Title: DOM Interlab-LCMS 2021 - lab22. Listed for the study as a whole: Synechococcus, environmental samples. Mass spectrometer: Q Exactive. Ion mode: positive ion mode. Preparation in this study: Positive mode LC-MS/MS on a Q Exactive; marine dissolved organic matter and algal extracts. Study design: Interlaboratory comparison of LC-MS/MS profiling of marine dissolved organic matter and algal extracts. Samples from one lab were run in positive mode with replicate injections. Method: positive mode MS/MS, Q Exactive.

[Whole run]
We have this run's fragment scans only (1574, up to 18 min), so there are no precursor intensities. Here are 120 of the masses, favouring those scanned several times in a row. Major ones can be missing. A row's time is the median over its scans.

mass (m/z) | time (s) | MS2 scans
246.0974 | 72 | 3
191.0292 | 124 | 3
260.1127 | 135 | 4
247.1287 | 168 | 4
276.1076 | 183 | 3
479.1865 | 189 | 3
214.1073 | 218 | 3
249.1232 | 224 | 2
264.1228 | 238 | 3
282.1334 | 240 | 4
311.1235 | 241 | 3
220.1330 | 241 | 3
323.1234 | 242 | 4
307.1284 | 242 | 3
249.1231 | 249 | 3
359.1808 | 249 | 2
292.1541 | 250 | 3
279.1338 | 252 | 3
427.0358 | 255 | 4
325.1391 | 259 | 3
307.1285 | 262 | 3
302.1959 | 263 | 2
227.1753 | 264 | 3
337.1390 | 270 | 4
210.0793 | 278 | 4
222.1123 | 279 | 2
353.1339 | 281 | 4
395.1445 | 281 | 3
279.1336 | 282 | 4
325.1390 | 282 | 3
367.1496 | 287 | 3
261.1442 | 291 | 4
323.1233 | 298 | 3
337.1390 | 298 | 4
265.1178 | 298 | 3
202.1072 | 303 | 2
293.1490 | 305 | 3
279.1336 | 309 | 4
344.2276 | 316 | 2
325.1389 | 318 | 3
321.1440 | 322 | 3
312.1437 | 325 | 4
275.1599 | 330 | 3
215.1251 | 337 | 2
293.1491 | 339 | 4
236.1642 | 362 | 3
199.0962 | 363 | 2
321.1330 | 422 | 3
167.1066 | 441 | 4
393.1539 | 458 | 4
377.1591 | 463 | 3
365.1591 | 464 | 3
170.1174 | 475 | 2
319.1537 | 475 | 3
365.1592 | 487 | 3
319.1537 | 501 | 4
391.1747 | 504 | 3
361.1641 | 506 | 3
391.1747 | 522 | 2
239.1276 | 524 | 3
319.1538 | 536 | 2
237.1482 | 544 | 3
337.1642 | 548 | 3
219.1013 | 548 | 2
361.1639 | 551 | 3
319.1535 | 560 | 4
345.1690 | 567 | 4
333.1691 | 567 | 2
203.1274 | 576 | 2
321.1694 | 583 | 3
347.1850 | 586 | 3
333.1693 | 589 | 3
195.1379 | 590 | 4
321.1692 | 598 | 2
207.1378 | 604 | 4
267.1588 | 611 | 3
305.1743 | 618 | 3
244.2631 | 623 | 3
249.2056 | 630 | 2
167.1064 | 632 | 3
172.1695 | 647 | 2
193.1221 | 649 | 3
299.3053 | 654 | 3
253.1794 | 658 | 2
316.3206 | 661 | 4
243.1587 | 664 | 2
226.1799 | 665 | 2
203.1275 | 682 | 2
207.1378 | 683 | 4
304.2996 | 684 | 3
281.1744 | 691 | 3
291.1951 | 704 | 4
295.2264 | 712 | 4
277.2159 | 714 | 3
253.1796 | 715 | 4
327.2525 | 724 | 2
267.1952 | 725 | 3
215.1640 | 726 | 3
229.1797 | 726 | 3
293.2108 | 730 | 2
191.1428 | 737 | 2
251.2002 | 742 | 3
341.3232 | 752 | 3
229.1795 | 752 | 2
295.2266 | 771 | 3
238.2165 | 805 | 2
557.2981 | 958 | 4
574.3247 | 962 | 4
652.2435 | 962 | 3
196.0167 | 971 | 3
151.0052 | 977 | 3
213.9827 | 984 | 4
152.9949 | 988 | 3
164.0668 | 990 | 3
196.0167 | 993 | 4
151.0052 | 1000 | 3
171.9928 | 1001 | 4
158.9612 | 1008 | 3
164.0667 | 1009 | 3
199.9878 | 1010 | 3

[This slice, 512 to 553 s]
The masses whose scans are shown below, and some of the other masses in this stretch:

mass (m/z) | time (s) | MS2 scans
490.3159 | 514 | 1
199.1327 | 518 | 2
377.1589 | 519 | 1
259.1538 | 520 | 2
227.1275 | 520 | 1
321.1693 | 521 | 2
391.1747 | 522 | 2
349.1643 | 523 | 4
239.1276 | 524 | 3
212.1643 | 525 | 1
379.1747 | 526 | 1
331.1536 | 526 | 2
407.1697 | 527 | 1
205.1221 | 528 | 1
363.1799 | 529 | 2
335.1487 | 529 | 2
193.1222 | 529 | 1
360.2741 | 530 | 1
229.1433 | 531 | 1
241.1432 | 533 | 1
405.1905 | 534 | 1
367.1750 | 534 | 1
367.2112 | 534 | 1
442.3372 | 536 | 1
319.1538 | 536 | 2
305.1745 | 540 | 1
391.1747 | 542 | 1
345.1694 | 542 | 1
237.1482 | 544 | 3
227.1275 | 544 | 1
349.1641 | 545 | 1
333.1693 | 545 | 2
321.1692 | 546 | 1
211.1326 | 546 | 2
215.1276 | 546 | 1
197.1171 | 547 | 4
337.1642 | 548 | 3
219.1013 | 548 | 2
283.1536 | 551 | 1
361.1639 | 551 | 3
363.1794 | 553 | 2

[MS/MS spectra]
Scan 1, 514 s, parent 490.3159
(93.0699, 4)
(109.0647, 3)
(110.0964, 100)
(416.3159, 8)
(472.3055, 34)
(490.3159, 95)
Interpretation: Ion formula C28H44NO6+; adduct and structure open.
Peak formulas, by exact mass: 93.0699 = C7H9+; 110.0964 = C7H12N+; 416.3159 = C26H42NO3+ (loss of C2H2O3); 472.3055 = C28H42NO5+ (loss of H2O); 490.3159 = C28H44NO6+ (precursor)

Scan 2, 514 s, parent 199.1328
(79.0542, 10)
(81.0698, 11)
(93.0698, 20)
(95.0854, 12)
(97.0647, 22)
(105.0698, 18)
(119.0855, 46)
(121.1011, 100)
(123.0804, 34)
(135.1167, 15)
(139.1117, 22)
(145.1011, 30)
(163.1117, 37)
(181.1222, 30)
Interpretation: Ion C11H19O3+, likely [M+H]+ of C11H18O3; structure open.
Peak formulas, by exact mass: 79.0542 = C6H7+; 81.0698 = C6H9+; 93.0698 = C7H9+; 95.0854 = C7H11+; 97.0647 = C6H9O+; 105.0698 = C8H9+; 119.0855 = C9H11+; 121.1011 = C9H13+ (loss of C2H6O3); 123.0804 = C8H11O+ (loss of C3H8O2); 135.1167 = C10H15+ (loss of CH2O2 + H2O); 139.1117 = C9H15O+ (loss of C2H4O2); 145.1011 = C11H13+ (loss of 3 H2O); 163.1117 = C11H15O+ (loss of 2 H2O); 181.1222 = C11H17O2+ (loss of H2O)

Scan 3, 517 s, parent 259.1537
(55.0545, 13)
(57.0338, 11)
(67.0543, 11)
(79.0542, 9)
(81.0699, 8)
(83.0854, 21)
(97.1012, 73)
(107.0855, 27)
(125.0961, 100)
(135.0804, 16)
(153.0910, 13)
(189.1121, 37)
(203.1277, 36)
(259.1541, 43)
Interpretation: Ion C13H23O5+, likely [M+H]+ of C13H22O5; structure open. Class: Fatty Acyls.
Structure candidates for C13H22O5 [M+H]+, most likely first: COC(=O)CCCCCCCC(=O)OCC1CO1 (in silico) (5%); 9-[(3-methyloxiran-2-yl)methoxy]-9-oxononanoic acid, CC1OC1COC(=O)CCCCCCCC(=O)O (4%); 10-(oxiran-2-ylmethoxy)-10-oxodecanoic acid, O=C(O)CCCCCCCCC(=O)OCC1CO1 (3%); not listed (88%)
Peak formulas, by exact mass: 55.0545 = C4H7+; 57.0338 = C3H5O+; 67.0543 = C5H7+; 79.0542 = C6H7+; 81.0699 = C6H9+; 83.0854 = C6H11+; 97.1012 = C7H13+; 107.0855 = C8H11+; 125.0961 = C8H13O+; 135.0804 = C9H11O+; 153.0910 = C9H13O2+; 189.1121 = C9H17O4+ (loss of C4H6O); 203.1277 = C10H19O4+ (loss of C3H4O); 259.1541 = C13H23O5+ (precursor)

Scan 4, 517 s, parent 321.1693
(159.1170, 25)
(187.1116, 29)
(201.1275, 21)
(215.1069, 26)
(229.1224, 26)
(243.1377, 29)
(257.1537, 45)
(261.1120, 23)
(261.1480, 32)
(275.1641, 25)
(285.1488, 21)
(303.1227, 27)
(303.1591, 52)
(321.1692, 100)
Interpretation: Ion C18H25O5+, likely [M+H]+ of C18H24O5; structure open.
Peak formulas, by exact mass: 159.1170 = C12H15+; 187.1116 = C13H15O+; 201.1275 = C14H17O+; 215.1069 = C14H15O2+; 229.1224 = C15H17O2+ (loss of C3H8O3); 243.1377 = C16H19O2+ (loss of C2H6O3); 257.1537 = C17H21O2+ (loss of CH2O2 + H2O); 261.1120 = C15H17O4+ (loss of C3H8O); 261.1480 = C16H21O3+ (loss of C2H4O2); 275.1641 = C17H23O3+ (loss of CH2O2); 285.1488 = C18H21O3+ (loss of 2 H2O); 303.1591 = C18H23O4+ (loss of H2O); 321.1692 = C18H25O5+ (precursor)

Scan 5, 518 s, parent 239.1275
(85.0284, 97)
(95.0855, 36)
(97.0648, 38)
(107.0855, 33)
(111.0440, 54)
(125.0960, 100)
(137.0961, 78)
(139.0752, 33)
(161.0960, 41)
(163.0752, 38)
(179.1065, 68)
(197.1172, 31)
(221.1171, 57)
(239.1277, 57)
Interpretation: Ion C13H19O4+, likely [M+H]+ of C13H18O4; structure open.
Peak formulas, by exact mass: 85.0284 = C4H5O2+; 95.0855 = C7H11+; 97.0648 = C6H9O+; 107.0855 = C8H11+; 111.0440 = C6H7O2+; 125.0960 = C8H13O+; 137.0961 = C9H13O+; 139.0752 = C8H11O2+; 161.0960 = C11H13O+ (loss of C2H6O3); 163.0752 = C10H11O2+ (loss of C3H8O2); 179.1065 = C11H15O2+ (loss of C2H4O2); 197.1172 = C11H17O3+ (loss of C2H2O); 221.1171 = C13H17O3+ (loss of H2O); 239.1277 = C13H19O4+ (precursor)

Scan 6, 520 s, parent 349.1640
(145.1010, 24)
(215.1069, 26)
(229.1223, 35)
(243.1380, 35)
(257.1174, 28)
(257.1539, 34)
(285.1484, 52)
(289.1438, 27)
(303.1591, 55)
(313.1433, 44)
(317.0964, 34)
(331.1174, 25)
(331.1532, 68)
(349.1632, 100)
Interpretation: Ion C19H25O6+, likely [M+H]+ of C19H24O6; structure open.
Structure candidates for C19H24O6 [M+H]+, most likely first: Abyssomicin I, CC1CCC(=O)C2=C3OC4(C)C(C)CC3(OC2=O)C(C=CC1O)C4O (18%); Abybetaomicin H, CC1CC(C)C(=O)C2=C3OC4C(C)CC3(OC2=O)C(CCC1=O)C4O (17%); Eremantholide A, CC1=CC2OC(=O)C3(C)C2C(CC2(C)OC1=CC2=O)OC3(O)C(C)C (10%); not listed (55%)
Peak formulas, by exact mass: 145.1010 = C11H13+; 215.1069 = C14H15O2+; 229.1223 = C15H17O2+; 243.1380 = C16H19O2+; 257.1174 = C16H17O3+ (loss of C3H8O3); 257.1539 = C17H21O2+ (loss of C2H4O4); 285.1484 = C18H21O3+ (loss of CH2O2 + H2O); 289.1438 = C17H21O4+ (loss of C2H4O2); 303.1591 = C18H23O4+ (loss of CH2O2); 313.1433 = C19H21O4+ (loss of 2 H2O); 331.1532 = C19H23O5+ (loss of H2O); 349.1632 = C19H25O6+ (precursor)

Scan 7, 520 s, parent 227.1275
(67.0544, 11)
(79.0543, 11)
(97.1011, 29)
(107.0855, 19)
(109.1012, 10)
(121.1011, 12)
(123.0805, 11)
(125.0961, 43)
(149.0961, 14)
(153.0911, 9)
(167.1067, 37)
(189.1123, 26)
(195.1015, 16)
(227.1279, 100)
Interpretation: Tentative composition C12H19O4+. This spectrum alone may not be enough to confirm it.
Peak formulas, by exact mass: 67.0544 = C5H7+; 79.0543 = C6H7+; 97.1011 = C7H13+; 107.0855 = C8H11+; 109.1012 = C8H13+; 121.1011 = C9H13+; 123.0805 = C8H11O+; 125.0961 = C8H13O+; 149.0961 = C10H13O+ (loss of C2H6O3); 153.0911 = C9H13O2+ (loss of C3H6O2); 167.1067 = C10H15O2+ (loss of C2H4O2); 189.1123 = C9H17O4+ (loss of C3H2); 195.1015 = C11H15O3+ (loss of CH4O); 227.1279 = C12H19O4+ (precursor)

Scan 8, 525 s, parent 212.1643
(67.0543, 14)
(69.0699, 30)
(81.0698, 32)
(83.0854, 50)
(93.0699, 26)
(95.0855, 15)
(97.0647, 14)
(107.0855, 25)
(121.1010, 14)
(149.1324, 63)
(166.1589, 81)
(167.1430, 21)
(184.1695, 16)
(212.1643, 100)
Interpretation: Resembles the [M+H-H2O]+ spectrum of Dodecanedioic acid (O=C(O)CCCCCCCCCCC(=O)O, m/z 213.1485); the precursor differs by +HN -O. (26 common, 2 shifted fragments) That gives C12H22NO2+. The formula is firmer than the structure.
Peak formulas, by exact mass: 67.0543 = C5H7+; 69.0699 = C5H9+; 81.0698 = C6H9+; 83.0854 = C6H11+; 93.0699 = C7H9+; 95.0855 = C7H11+; 97.0647 = C6H9O+; 107.0855 = C8H11+; 121.1010 = C9H13+ (loss of C3H9NO2); 149.1324 = C11H17+ (loss of CH5NO2); 166.1589 = C11H20N+ (loss of CH2O2); 167.1430 = C11H19O+ (loss of CH3NO); 212.1643 = C12H22NO2+ (precursor)

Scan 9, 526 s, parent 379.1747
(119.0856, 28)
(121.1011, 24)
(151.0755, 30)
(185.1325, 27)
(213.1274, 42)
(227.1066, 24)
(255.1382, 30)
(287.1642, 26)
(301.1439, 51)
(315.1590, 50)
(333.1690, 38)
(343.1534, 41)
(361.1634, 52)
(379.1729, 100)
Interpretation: Ion C20H27O7+, likely [M+H]+ of C20H26O7; structure open.
Peak formulas, by exact mass: 119.0856 = C9H11+; 121.1011 = C9H13+; 151.0755 = C9H11O2+; 185.1325 = C14H17+; 213.1274 = C15H17O+; 227.1066 = C15H15O2+; 255.1382 = C17H19O2+; 287.1642 = C18H23O3+ (loss of C2H4O4); 301.1439 = C18H21O4+ (loss of C2H6O3); 315.1590 = C19H23O4+ (loss of CH2O2 + H2O); 333.1690 = C19H25O5+ (loss of CH2O2); 343.1534 = C20H23O5+ (loss of 2 H2O); 361.1634 = C20H25O6+ (loss of H2O); 379.1729 = C20H27O7+ (precursor)

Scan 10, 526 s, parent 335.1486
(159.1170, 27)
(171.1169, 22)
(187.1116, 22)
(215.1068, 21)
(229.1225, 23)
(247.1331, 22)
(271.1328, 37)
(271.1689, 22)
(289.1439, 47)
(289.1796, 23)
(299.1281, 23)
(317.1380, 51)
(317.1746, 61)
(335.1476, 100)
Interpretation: Ion C18H23O6+, likely [M+H]+ of C18H22O6; structure open.
Peak formulas, by exact mass: 159.1170 = C12H15+; 171.1169 = C13H15+; 187.1116 = C13H15O+; 215.1068 = C14H15O2+; 229.1225 = C15H17O2+; 247.1331 = C15H19O3+ (loss of C3H4O3); 271.1328 = C17H19O3+ (loss of CH2O2 + H2O); 289.1439 = C17H21O4+ (loss of CH2O2); 299.1281 = C18H19O4+ (loss of 2 H2O); 317.1380 = C18H21O5+ (loss of H2O); 335.1476 = C18H23O6+ (precursor)

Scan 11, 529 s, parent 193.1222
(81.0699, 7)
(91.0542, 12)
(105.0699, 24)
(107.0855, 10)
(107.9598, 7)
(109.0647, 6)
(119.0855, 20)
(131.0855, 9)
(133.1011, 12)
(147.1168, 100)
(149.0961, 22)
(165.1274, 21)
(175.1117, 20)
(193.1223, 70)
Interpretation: Ion formula C12H17O2+; adduct and structure open.
Peak formulas, by exact mass: 81.0699 = C6H9+; 91.0542 = C7H7+; 105.0699 = C8H9+ (loss of C4H8O2); 107.0855 = C8H11+ (loss of C4H6O2); 109.0647 = C7H9O+ (loss of C5H8O); 119.0855 = C9H11+ (loss of C3H6O2); 131.0855 = C10H11+ (loss of C2H6O2); 133.1011 = C10H13+ (loss of C2H4O2); 147.1168 = C11H15+ (loss of CH2O2); 149.0961 = C10H13O+ (loss of C2H4O); 165.1274 = C11H17O+ (loss of CO); 175.1117 = C12H15O+ (loss of H2O); 193.1223 = C12H17O2+ (precursor)

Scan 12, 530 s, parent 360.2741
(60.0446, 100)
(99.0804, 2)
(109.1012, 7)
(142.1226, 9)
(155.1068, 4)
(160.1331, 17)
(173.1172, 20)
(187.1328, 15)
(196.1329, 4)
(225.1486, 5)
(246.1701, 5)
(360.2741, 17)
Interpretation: Ion C19H38NO5+, likely [M+H]+ of C19H37NO5; structure open.
Peak formulas, by exact mass: 60.0446 = C2H6NO+; 109.1012 = C8H13+; 142.1226 = C8H16NO+; 155.1068 = C9H15O2+; 160.1331 = C8H18NO2+; 173.1172 = C9H17O3+; 187.1328 = C10H19O3+; 246.1701 = C12H24NO4+; 360.2741 = C19H38NO5+ (precursor)

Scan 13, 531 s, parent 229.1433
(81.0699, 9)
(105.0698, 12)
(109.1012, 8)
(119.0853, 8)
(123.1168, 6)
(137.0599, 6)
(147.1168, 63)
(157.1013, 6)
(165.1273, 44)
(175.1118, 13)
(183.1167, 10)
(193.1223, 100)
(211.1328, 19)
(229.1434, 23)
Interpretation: Ion C12H21O4+, likely [M+H]+ of C12H20O4; structure open.
Peak formulas, by exact mass: 81.0699 = C6H9+; 105.0698 = C8H9+; 109.1012 = C8H13+; 119.0853 = C9H11+; 123.1168 = C9H15+; 147.1168 = C11H15+; 157.1013 = C12H13+; 165.1273 = C11H17O+ (loss of CH2O2 + H2O); 175.1118 = C12H15O+ (loss of 3 H2O); 193.1223 = C12H17O2+ (loss of 2 H2O); 211.1328 = C12H19O3+ (loss of H2O); 229.1434 = C12H21O4+ (precursor)

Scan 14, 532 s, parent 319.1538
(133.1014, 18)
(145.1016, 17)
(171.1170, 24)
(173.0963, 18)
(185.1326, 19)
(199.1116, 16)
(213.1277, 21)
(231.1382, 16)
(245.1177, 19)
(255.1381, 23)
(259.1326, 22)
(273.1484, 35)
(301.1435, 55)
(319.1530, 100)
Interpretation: Ion formula C18H23O5+; adduct and structure open.
Peak formulas, by exact mass: 133.1014 = C10H13+; 145.1016 = C11H13+; 171.1170 = C13H15+; 173.0963 = C12H13O+; 185.1326 = C14H17+; 199.1116 = C14H15O+; 213.1277 = C15H17O+; 231.1382 = C15H19O2+ (loss of C3H4O3); 245.1177 = C15H17O3+ (loss of C3H6O2); 255.1381 = C17H19O2+ (loss of CH2O2 + H2O); 259.1326 = C16H19O3+ (loss of C2H4O2); 273.1484 = C17H21O3+ (loss of CH2O2); 301.1435 = C18H21O4+ (loss of H2O); 319.1530 = C18H23O5+ (precursor)

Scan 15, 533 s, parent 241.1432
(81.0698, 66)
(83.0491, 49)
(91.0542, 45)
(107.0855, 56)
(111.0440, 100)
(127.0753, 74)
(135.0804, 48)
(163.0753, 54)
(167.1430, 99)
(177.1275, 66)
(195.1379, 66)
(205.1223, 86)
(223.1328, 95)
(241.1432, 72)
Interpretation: Ion formula C13H21O4+; adduct and structure open.
Peak formulas, by exact mass: 81.0698 = C6H9+; 83.0491 = C5H7O+; 91.0542 = C7H7+; 107.0855 = C8H11+; 111.0440 = C6H7O2+; 127.0753 = C7H11O2+; 135.0804 = C9H11O+; 163.0753 = C10H11O2+; 167.1430 = C11H19O+ (loss of C2H2O3); 177.1275 = C12H17O+ (loss of CH2O2 + H2O); 195.1379 = C12H19O2+ (loss of CH2O2); 205.1223 = C13H17O2+ (loss of 2 H2O); 223.1328 = C13H19O3+ (loss of H2O); 241.1432 = C13H21O4+ (precursor)

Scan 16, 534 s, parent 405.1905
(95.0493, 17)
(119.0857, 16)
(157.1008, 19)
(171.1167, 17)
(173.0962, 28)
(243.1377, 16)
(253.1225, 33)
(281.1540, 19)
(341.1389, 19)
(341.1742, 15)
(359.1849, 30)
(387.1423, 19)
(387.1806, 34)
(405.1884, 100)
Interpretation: Ion C22H29O7+, likely [M+H]+ of C22H28O7; structure open.
Peak formulas, by exact mass: 95.0493 = C6H7O+; 119.0857 = C9H11+; 157.1008 = C12H13+; 171.1167 = C13H15+; 173.0962 = C12H13O+; 243.1377 = C16H19O2+; 253.1225 = C17H17O2+; 281.1540 = C19H21O2+; 341.1389 = C20H21O5+; 341.1742 = C21H25O4+ (loss of CH2O2 + H2O); 359.1849 = C21H27O5+ (loss of CH2O2); 387.1806 = C22H27O6+ (loss of H2O); 405.1884 = C22H29O7+ (precursor)

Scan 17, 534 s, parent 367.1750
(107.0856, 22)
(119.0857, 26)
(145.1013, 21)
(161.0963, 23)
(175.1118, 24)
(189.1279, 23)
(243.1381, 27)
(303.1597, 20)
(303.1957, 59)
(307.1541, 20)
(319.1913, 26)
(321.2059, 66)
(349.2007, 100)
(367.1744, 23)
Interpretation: Ion C19H27O7+, likely [M+H]+ of C19H26O7; structure open.
Peak formulas, by exact mass: 107.0856 = C8H11+; 119.0857 = C9H11+; 145.1013 = C11H13+; 161.0963 = C11H13O+; 175.1118 = C12H15O+; 189.1279 = C13H17O+; 243.1381 = C16H19O2+; 303.1597 = C18H23O4+ (loss of CH2O2 + H2O); 307.1541 = C17H23O5+ (loss of C2H4O2); 367.1744 = C19H27O7+ (precursor)

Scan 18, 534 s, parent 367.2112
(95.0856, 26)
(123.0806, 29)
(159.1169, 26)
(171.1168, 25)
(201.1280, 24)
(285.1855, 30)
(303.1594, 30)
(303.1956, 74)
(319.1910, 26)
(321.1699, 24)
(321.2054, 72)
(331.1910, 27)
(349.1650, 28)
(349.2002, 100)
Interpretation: Ion C20H31O6+, likely [M+H]+ of C20H30O6; structure open.
Peak formulas, by exact mass: 95.0856 = C7H11+; 123.0806 = C8H11O+; 159.1169 = C12H15+; 171.1168 = C13H15+; 201.1280 = C14H17O+; 285.1855 = C19H25O2+; 303.1594 = C18H23O4+; 303.1956 = C19H27O3+ (loss of CH2O2 + H2O); 319.1910 = C19H27O4+ (loss of CH4O2); 321.1699 = C18H25O5+ (loss of C2H6O); 321.2054 = C19H29O4+ (loss of CH2O2); 331.1910 = C20H27O4+ (loss of 2 H2O); 349.2002 = C20H29O5+ (loss of H2O)

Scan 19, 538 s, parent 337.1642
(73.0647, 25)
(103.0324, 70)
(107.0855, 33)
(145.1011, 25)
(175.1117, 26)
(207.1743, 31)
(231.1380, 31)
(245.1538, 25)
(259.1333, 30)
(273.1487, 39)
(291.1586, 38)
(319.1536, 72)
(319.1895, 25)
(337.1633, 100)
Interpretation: Ion C18H25O6+, likely [M+H]+ of C18H24O6; structure open.
Structure candidates for C18H24O6 [M+H]+, most likely first: Dihydrotetrodecamycin, CC1OC(=O)C2=C1OC1C(O)C3(O)CCCCC3C(C)(C2=O)C1C (20%); CC1C2OC(=O)C3C(=O)C(C)(O)OC2C2CCCCC2C1(C)C3=O (9%); CCCC1C2=C(CCC3=C(CC1CC)C(=O)OC3O)C(O)OC2=O (8%); CC(O)C1OC(=O)CC2C3(C)CCCC4(C)C(=O)OC(C43)C3OC132 (in silico) (4%); not listed (59%)
Peak formulas, by exact mass: 73.0647 = C4H9O+; 107.0855 = C8H11+; 145.1011 = C11H13+; 175.1117 = C12H15O+; 207.1743 = C14H23O+; 231.1380 = C15H19O2+; 245.1538 = C16H21O2+ (loss of C2H4O4); 259.1333 = C16H19O3+ (loss of C2H6O3); 273.1487 = C17H21O3+ (loss of CH2O2 + H2O); 291.1586 = C17H23O4+ (loss of CH2O2); 319.1536 = C18H23O5+ (loss of H2O); 337.1633 = C18H25O6+ (precursor)

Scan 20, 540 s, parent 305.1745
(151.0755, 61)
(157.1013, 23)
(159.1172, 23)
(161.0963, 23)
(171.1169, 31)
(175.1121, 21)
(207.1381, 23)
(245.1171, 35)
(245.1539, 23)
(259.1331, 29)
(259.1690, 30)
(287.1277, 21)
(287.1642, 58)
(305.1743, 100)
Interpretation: Ion formula C18H25O4+; adduct and structure open.
Peak formulas, by exact mass: 151.0755 = C9H11O2+; 157.1013 = C12H13+; 159.1172 = C12H15+; 161.0963 = C11H13O+; 171.1169 = C13H15+; 175.1121 = C12H15O+; 207.1381 = C13H19O2+ (loss of C5H6O2); 245.1171 = C15H17O3+ (loss of C3H8O); 245.1539 = C16H21O2+ (loss of C2H4O2); 259.1331 = C16H19O3+ (loss of C2H6O); 259.1690 = C17H23O2+ (loss of CH2O2); 287.1642 = C18H23O3+ (loss of H2O); 305.1743 = C18H25O4+ (precursor)

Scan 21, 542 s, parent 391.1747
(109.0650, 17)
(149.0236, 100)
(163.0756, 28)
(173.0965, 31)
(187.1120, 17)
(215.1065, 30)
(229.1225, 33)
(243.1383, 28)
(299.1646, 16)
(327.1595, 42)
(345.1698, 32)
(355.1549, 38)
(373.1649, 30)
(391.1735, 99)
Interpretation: Ion C21H27O7+, likely [M+H]+ of C21H26O7; structure open. Class: Prenol lipids.
Peak formulas, by exact mass: 109.0650 = C7H9O+; 149.0236 = C8H5O3+; 163.0756 = C10H11O2+; 173.0965 = C12H13O+; 187.1120 = C13H15O+; 215.1065 = C14H15O2+; 229.1225 = C15H17O2+; 243.1383 = C16H19O2+; 299.1646 = C19H23O3+ (loss of C2H4O4); 327.1595 = C20H23O4+ (loss of CH2O2 + H2O); 345.1698 = C20H25O5+ (loss of CH2O2); 355.1549 = C21H23O5+ (loss of 2 H2O); 373.1649 = C21H25O6+ (loss of H2O); 391.1735 = C21H27O7+ (precursor)

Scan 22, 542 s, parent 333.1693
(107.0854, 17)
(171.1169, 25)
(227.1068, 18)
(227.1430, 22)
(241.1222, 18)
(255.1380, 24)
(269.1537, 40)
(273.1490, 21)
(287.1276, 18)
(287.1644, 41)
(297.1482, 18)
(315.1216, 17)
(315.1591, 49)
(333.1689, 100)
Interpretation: Ion formula C19H25O5+; adduct and structure open.
Peak formulas, by exact mass: 107.0854 = C8H11+; 171.1169 = C13H15+; 227.1068 = C15H15O2+; 227.1430 = C16H19O+; 241.1222 = C16H17O2+ (loss of C3H8O3); 255.1380 = C17H19O2+ (loss of C2H6O3); 269.1537 = C18H21O2+ (loss of CH2O2 + H2O); 273.1490 = C17H21O3+ (loss of C2H4O2); 287.1276 = C17H19O4+ (loss of C2H6O); 287.1644 = C18H23O3+ (loss of CH2O2); 297.1482 = C19H21O3+ (loss of 2 H2O); 315.1591 = C19H23O4+ (loss of H2O); 333.1689 = C19H25O5+ (precursor)

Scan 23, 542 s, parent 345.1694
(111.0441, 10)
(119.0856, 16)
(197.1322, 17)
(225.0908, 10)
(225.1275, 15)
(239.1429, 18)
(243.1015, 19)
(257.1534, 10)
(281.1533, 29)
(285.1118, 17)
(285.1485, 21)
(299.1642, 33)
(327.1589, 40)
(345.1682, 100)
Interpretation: Ion formula C20H25O5+; adduct and structure open.
Peak formulas, by exact mass: 111.0441 = C6H7O2+; 119.0856 = C9H11+; 197.1322 = C15H17+; 225.0908 = C15H13O2+; 225.1275 = C16H17O+; 239.1429 = C17H19O+; 243.1015 = C15H15O3+; 257.1534 = C17H21O2+ (loss of C3H4O3); 281.1533 = C19H21O2+ (loss of CH2O2 + H2O); 285.1118 = C17H17O4+ (loss of C3H8O); 285.1485 = C18H21O3+ (loss of C2H4O2); 299.1642 = C19H23O3+ (loss of CH2O2); 327.1589 = C20H23O4+ (loss of H2O); 345.1682 = C20H25O5+ (precursor)

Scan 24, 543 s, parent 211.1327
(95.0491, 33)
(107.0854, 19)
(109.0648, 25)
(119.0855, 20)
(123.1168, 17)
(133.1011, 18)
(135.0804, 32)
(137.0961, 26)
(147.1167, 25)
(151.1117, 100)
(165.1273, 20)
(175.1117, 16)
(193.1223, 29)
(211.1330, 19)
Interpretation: Ion C12H19O3+, likely [M+H]+ of C12H18O3; structure open.
Peak formulas, by exact mass: 95.0491 = C6H7O+; 107.0854 = C8H11+; 109.0648 = C7H9O+; 119.0855 = C9H11+ (loss of C3H8O3); 123.1168 = C9H15+ (loss of C3H4O3); 133.1011 = C10H13+ (loss of C2H6O3); 135.0804 = C9H11O+ (loss of C3H8O2); 137.0961 = C9H13O+ (loss of C3H6O2); 147.1167 = C11H15+ (loss of CH2O2 + H2O); 151.1117 = C10H15O+ (loss of C2H4O2); 165.1273 = C11H17O+ (loss of CH2O2); 175.1117 = C12H15O+ (loss of 2 H2O); 193.1223 = C12H17O2+ (loss of H2O); 211.1330 = C12H19O3+ (precursor)

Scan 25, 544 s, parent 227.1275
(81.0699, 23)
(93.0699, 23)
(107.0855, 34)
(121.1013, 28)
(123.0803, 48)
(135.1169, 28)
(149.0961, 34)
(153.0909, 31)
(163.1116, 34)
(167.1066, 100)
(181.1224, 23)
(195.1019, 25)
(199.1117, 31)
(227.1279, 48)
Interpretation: Ion C12H19O4+, likely [M+H]+ of C12H18O4; structure open.
Peak formulas, by exact mass: 81.0699 = C6H9+; 93.0699 = C7H9+; 107.0855 = C8H11+; 121.1013 = C9H13+; 123.0803 = C8H11O+; 135.1169 = C10H15+ (loss of C2H4O4); 149.0961 = C10H13O+ (loss of C2H6O3); 153.0909 = C9H13O2+ (loss of C3H6O2); 163.1116 = C11H15O+ (loss of CH2O2 + H2O); 167.1066 = C10H15O2+ (loss of C2H4O2); 181.1224 = C11H17O2+ (loss of CH2O2); 195.1019 = C11H15O3+ (loss of CH4O); 227.1279 = C12H19O4+ (precursor)

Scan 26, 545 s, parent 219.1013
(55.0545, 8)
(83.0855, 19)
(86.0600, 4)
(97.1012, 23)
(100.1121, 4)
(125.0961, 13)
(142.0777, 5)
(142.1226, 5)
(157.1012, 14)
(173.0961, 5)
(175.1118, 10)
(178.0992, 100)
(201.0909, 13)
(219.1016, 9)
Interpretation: Ion formula C13H15O3+; adduct and structure open.
Peak formulas, by exact mass: 55.0545 = C4H7+; 83.0855 = C6H11+; 157.1012 = C12H13+ (loss of CH2O3); 173.0961 = C12H13O+ (loss of CH2O2); 175.1118 = C12H15O+ (loss of CO2); 178.0992 = C11H14O2+•; 201.0909 = C13H13O2+ (loss of H2O); 219.1016 = C13H15O3+ (precursor)

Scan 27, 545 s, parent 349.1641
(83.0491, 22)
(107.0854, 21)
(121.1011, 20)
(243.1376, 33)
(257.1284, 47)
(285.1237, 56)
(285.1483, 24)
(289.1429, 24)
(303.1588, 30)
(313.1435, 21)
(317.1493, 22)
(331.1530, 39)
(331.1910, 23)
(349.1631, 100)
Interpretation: Ion C19H25O6+, likely [M+H]+ of C19H24O6; structure open.
Peak formulas, by exact mass: 83.0491 = C5H7O+; 107.0854 = C8H11+; 121.1011 = C9H13+; 243.1376 = C16H19O2+; 285.1483 = C18H21O3+ (loss of CH2O2 + H2O); 289.1429 = C17H21O4+ (loss of C2H4O2); 303.1588 = C18H23O4+ (loss of CH2O2); 313.1435 = C19H21O4+ (loss of 2 H2O); 331.1530 = C19H23O5+ (loss of H2O); 349.1631 = C19H25O6+ (precursor)

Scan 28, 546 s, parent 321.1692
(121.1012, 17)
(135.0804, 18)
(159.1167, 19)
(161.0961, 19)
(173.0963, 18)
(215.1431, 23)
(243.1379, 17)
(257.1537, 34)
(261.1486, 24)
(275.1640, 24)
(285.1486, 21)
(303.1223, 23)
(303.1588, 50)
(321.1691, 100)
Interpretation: Ion C18H25O5+, likely [M+H]+ of C18H24O5; structure open.
Peak formulas, by exact mass: 121.1012 = C9H13+; 135.0804 = C9H11O+; 159.1167 = C12H15+; 161.0961 = C11H13O+; 173.0963 = C12H13O+; 215.1431 = C15H19O+; 243.1379 = C16H19O2+ (loss of C2H6O3); 257.1537 = C17H21O2+ (loss of CH2O2 + H2O); 261.1486 = C16H21O3+ (loss of C2H4O2); 275.1640 = C17H23O3+ (loss of CH2O2); 285.1486 = C18H21O3+ (loss of 2 H2O); 303.1588 = C18H23O4+ (loss of H2O); 321.1691 = C18H25O5+ (precursor)

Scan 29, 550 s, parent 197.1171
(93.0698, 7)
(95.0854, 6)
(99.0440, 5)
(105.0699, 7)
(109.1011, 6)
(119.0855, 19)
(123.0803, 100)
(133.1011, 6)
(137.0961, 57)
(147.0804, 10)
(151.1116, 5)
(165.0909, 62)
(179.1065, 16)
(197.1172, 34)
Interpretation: Ion formula C11H17O3+; adduct and structure open.
Peak formulas, by exact mass: 93.0698 = C7H9+; 95.0854 = C7H11+; 99.0440 = C5H7O2+ (loss of C6H10O); 105.0699 = C8H9+ (loss of C3H8O3); 109.1011 = C8H13+ (loss of C3H4O3); 119.0855 = C9H11+ (loss of C2H6O3); 123.0803 = C8H11O+ (loss of C3H6O2); 133.1011 = C10H13+ (loss of CH2O2 + H2O); 137.0961 = C9H13O+ (loss of C2H4O2); 147.0804 = C10H11O+; 151.1116 = C10H15O+ (loss of CH2O2); 165.0909 = C10H13O2+ (loss of CH4O); 179.1065 = C11H15O2+ (loss of H2O); 197.1172 = C11H17O3+ (precursor)

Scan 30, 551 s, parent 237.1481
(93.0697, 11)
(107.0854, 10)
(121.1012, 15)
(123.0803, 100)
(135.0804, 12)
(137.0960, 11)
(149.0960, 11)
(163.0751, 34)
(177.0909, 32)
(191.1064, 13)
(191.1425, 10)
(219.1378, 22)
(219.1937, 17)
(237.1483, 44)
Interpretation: Ion formula C14H21O3+; adduct and structure open.
Peak formulas, by exact mass: 93.0697 = C7H9+; 107.0854 = C8H11+; 121.1012 = C9H13+; 123.0803 = C8H11O+; 135.0804 = C9H11O+; 137.0960 = C9H13O+; 149.0960 = C10H13O+ (loss of C4H8O2); 163.0751 = C10H11O2+ (loss of C4H10O); 177.0909 = C11H13O2+ (loss of C3H8O); 191.1064 = C12H15O2+ (loss of C2H6O); 191.1425 = C13H19O+ (loss of CH2O2); 219.1378 = C14H19O2+ (loss of H2O); 237.1483 = C14H21O3+ (precursor)

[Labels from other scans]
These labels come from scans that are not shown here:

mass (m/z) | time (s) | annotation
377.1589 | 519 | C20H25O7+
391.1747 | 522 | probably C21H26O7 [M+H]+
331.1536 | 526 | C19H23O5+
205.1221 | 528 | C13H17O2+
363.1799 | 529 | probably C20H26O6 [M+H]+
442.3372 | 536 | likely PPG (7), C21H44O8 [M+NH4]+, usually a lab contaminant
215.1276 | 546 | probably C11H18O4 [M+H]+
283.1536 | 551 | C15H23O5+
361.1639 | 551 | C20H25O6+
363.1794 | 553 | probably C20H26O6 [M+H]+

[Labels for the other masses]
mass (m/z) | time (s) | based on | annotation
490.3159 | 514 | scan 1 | C28H44NO6+
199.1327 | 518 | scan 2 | probably C11H18O3 [M+H]+
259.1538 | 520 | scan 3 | probably C13H22O5 [M+H]+
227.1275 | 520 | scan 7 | tentatively C12H19O4+
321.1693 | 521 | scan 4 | probably C18H24O5 [M+H]+
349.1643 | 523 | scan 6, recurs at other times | probably C19H24O6 [M+H]+ (perhaps background, or a peak's tail)
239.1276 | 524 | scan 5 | probably C13H18O4 [M+H]+
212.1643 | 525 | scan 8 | C12H22NO2+
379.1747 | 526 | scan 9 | probably C20H26O7 [M+H]+
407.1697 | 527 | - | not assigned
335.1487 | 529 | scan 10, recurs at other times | probably C18H22O6 [M+H]+ (perhaps background, or a peak's tail)
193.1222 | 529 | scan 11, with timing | probably [M+H-2H2O]+ of the molecule that gives 229.1433 (C12H20O4)
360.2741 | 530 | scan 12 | probably C19H37NO5 [M+H]+
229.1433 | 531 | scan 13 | probably C12H20O4 [M+H]+
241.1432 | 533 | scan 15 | C13H21O4+
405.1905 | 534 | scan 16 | probably C22H28O7 [M+H]+
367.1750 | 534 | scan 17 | probably C19H26O7 [M+H]+
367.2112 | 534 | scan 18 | probably C20H30O6 [M+H]+
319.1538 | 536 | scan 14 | C18H23O5+
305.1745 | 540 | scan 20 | C18H25O4+
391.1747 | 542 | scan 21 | probably C21H26O7 [M+H]+
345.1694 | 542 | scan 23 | C20H25O5+
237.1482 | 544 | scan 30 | C14H21O3+
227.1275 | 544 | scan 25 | probably C12H18O4 [M+H]+
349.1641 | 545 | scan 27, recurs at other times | probably C19H24O6 [M+H]+ (perhaps background, or a peak's tail)
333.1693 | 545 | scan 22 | C19H25O5+
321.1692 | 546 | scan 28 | probably C18H24O5 [M+H]+
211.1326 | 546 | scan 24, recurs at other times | probably C12H18O3 [M+H]+ (perhaps background, or a peak's tail)
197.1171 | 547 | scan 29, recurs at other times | C11H17O3+ (perhaps background, or a peak's tail)
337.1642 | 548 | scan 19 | probably C18H24O6 [M+H]+
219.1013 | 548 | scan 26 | C13H15O3+

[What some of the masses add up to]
- At 531 s, 2 masses probably come from one molecule, C12H20O4: 229.1433 [M+H]+ and 193.1222 [M+H-2H2O]+.